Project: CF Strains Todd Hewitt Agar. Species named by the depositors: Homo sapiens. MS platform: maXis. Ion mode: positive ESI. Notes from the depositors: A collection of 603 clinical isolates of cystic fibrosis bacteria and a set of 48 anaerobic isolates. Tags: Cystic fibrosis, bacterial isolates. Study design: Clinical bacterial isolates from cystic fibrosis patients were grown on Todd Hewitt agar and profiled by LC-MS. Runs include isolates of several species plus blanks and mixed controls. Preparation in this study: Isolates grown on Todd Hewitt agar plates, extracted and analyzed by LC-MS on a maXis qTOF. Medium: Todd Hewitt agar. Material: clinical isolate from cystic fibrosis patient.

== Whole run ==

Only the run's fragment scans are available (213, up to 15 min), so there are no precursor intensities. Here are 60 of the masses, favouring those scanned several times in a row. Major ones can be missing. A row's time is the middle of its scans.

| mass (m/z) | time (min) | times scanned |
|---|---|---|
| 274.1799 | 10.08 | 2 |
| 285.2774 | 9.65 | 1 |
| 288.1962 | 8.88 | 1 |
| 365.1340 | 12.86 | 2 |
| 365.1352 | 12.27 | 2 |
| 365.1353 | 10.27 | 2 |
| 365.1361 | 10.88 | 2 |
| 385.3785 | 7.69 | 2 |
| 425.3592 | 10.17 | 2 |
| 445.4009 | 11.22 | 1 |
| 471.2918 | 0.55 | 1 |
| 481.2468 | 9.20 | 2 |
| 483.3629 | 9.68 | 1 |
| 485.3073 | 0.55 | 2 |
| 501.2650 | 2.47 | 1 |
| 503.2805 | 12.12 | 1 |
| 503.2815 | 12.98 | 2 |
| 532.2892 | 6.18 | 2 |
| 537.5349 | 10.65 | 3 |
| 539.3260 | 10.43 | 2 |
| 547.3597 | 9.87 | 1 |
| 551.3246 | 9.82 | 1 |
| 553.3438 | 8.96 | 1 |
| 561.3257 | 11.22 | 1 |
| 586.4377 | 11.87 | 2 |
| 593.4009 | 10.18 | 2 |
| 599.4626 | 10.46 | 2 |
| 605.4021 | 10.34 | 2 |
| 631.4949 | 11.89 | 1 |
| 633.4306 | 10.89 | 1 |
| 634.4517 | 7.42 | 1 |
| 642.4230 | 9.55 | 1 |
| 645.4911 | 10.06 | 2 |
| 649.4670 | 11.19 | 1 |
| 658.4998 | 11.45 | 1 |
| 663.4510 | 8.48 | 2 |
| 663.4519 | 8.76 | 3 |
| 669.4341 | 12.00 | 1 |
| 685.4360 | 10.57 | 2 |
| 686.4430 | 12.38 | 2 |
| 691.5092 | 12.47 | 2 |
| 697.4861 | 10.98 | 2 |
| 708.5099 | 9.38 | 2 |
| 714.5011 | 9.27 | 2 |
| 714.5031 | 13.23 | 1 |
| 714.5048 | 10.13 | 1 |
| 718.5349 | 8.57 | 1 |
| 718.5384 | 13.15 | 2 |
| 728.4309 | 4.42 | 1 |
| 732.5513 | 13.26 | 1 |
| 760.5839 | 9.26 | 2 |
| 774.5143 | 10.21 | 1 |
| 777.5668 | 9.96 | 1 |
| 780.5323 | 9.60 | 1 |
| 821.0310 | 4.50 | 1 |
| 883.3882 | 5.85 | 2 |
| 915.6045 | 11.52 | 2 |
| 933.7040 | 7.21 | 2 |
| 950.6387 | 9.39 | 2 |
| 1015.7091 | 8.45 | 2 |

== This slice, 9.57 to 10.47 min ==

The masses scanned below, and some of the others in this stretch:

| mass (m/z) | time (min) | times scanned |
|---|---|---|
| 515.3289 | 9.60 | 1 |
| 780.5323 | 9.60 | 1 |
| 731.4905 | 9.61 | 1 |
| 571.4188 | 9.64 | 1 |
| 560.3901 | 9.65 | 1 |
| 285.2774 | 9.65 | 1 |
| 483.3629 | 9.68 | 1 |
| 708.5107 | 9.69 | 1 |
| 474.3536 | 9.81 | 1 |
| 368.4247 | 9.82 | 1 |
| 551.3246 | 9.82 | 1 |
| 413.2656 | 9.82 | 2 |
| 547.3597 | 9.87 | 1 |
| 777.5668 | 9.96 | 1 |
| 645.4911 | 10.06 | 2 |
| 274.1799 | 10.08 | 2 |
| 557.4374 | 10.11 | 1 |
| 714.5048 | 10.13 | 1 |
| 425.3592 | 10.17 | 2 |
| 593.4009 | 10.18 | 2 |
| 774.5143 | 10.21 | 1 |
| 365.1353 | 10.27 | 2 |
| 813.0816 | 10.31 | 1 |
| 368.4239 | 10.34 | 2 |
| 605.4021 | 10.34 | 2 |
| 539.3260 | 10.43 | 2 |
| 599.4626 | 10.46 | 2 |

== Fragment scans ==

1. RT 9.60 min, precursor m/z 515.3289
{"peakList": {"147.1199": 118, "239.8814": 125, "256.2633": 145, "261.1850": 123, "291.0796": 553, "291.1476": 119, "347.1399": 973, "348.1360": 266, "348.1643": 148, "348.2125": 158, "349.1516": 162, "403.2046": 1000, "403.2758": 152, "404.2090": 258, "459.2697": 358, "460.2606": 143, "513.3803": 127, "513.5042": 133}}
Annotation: Best ion formula, uncertain: C31H48O4P+. Confidence 0.60.
Assigned peaks:
291.0796 C15H16O4P+
347.1399 C19H24O4P+ (C12H24 lost)
403.2046 C23H32O4P+ (C8H16 lost)

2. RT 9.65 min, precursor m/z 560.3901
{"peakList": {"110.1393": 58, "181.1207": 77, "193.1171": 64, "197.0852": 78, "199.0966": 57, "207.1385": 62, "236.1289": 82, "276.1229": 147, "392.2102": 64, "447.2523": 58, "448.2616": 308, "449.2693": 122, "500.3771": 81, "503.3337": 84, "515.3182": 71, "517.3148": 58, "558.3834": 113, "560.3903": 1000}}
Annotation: Best ion formula, uncertain: C31H55NNaO6+. This scan alone may not settle the call.

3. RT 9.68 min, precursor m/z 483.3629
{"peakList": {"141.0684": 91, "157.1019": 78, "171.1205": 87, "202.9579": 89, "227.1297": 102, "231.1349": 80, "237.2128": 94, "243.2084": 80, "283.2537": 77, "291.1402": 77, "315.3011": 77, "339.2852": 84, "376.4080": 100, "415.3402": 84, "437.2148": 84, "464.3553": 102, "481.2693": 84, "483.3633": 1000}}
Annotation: Best ion formula, uncertain: C26H52NaO6+. Another ion of the same compound would help confirm this.

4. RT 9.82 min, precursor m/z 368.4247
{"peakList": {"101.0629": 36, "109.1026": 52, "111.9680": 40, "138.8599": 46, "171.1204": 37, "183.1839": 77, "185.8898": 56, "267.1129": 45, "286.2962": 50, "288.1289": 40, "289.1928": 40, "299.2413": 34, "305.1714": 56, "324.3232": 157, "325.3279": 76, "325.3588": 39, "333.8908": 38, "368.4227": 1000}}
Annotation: Best ion formula, uncertain: C25H54N+.

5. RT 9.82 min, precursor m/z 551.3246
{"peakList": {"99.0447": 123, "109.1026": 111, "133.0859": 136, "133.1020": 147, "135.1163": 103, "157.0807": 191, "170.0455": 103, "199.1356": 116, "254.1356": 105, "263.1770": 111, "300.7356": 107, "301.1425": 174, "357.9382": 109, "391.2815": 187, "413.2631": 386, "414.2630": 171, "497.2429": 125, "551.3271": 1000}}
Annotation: By mass alone: 135.1163 C10H15+, 133.1020 C10H13+, 99.0447 C5H7O2+.

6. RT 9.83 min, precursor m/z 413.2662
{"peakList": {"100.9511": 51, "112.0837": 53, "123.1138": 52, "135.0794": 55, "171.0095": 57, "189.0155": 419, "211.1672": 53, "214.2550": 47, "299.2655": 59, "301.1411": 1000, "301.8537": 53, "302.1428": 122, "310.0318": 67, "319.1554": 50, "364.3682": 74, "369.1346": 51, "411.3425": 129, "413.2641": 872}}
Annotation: [M+Na]+ of C24H38O4; a weak lead is Dioctyl Phthalate, CCCCCCCCOC(=O)c1ccccc1C(=O)OCCCCCCCC or something close to it. Confidence 0.55. Likely class: Benzene and substituted derivatives.
Candidates for C24H38O4 [M+Na]+, with the chance of each:
Dioctyl Phthalate, CCCCCCCCOC(=O)c1ccccc1C(=O)OCCCCCCCC, p=0.34
Diisooctyl phthalate, CC(C)CCCCCOC(=O)c1ccccc1C(=O)OCCCCCC(C)C, p=0.13
2-O-(2-ethylhexyl) 1-O-octyl benzene-1,2-dicarboxylate, CCCCCCCCOC(=O)c1ccccc1C(=O)OCC(CC)CCCC, p=0.06
CCCCCCC(C)OC(=O)c1ccccc1C(=O)OC(C)CCCCCC, p=0.04
other, p=0.43
Assigned peaks:
135.0794 C9H11O+
189.0155 C8H6NaO4+
301.1411 C16H22NaO4+ (C8H16 lost)
413.2641 precursor

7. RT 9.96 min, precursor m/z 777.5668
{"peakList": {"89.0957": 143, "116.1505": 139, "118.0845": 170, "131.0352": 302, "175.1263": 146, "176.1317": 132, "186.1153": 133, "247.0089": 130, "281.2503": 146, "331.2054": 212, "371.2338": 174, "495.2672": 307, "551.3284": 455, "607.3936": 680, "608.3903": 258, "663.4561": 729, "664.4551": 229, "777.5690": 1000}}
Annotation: By mass alone: 118.0845 C5H12NO2+, 89.0957 C5H13O+.

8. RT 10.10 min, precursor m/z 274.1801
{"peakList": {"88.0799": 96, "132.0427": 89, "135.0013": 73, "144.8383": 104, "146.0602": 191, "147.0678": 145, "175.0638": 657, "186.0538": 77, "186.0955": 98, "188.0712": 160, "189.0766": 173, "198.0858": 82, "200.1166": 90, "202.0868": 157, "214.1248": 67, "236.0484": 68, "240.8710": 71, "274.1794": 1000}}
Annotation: C17H24NO2+; most likely C17H23NO2 as [M+H]+. No structure assigned.

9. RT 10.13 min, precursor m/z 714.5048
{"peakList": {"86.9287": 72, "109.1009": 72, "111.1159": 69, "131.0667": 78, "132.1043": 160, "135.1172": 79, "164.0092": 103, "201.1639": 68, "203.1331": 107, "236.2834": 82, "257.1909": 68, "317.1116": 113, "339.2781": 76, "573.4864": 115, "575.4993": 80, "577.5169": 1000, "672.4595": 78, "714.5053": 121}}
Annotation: A weak lead: PE 34:3, C39H72NO8P, [M+H]+. Confidence 0.58.
Assigned peaks:
109.1009 C8H13+
111.1159 C8H15+
135.1172 C10H15+
164.0092 C4H7NO4P+
201.1639 C15H21+
257.1909 C18H25O+
317.1116 C14H22O6P+
573.4864 C37H65O4+ (C2H8NO4P lost)
575.4993 C37H67O4+ (C2H6NO4P lost)
577.5169 C37H69O4+ (C2H4NO4P lost)
672.4595 C36H67NO8P+ (C3H6 lost)
714.5053 precursor

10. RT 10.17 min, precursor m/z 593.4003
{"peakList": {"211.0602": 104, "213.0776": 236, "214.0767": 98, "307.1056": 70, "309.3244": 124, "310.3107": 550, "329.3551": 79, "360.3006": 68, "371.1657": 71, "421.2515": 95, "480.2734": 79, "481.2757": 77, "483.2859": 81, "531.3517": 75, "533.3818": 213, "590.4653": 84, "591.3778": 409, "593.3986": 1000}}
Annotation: Best ion formula, uncertain: C32H58NaO8+. This scan alone may not settle the call.

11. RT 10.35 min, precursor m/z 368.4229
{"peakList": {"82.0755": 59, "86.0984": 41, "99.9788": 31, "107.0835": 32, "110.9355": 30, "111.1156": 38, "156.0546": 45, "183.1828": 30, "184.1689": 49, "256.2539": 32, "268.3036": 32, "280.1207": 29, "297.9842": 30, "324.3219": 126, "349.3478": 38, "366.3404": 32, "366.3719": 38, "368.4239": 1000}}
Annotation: Best ion formula, uncertain: C25H54N+. This scan alone may not settle the call.

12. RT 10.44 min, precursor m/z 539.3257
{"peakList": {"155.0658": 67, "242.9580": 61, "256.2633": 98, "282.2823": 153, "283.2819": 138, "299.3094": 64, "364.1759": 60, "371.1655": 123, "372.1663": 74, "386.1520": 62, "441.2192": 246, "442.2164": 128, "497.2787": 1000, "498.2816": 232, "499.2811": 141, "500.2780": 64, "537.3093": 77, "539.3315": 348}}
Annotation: Ion formula C31H49NaO4P+; adduct and structure open. Another ion of the same compound would help confirm this.

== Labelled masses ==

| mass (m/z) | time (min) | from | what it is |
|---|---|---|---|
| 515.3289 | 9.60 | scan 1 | tentatively C31H48O4P+ |
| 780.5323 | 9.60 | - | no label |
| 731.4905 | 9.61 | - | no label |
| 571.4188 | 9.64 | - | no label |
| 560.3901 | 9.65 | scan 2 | tentatively C31H55NNaO6+ |
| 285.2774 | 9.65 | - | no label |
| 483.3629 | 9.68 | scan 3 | tentatively C26H52NaO6+ |
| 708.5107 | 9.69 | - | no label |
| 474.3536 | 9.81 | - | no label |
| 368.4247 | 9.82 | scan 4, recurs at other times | tentatively C25H54N+ (perhaps background, or a peak's tail) |
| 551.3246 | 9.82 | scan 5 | no label |
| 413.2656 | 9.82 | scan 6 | tentatively Dioctyl Phthalate or an isomer, C24H38O4 [M+Na]+, usually a lab contaminant |
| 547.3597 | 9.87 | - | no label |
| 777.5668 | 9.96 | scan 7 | no label |
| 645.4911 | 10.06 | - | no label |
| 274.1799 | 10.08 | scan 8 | probably C17H23NO2 [M+H]+ |
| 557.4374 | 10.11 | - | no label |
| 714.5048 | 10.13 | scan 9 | tentatively PE 34:3, C39H72NO8P [M+H]+ |
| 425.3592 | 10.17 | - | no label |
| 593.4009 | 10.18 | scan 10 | tentatively C32H58NaO8+ |
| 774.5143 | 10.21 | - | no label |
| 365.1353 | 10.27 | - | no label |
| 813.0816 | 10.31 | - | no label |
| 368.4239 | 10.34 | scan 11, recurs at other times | tentatively C25H54N+ (perhaps background, or a peak's tail) |
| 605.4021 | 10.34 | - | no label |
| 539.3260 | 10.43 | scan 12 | probably C31H49NaO4P+ |
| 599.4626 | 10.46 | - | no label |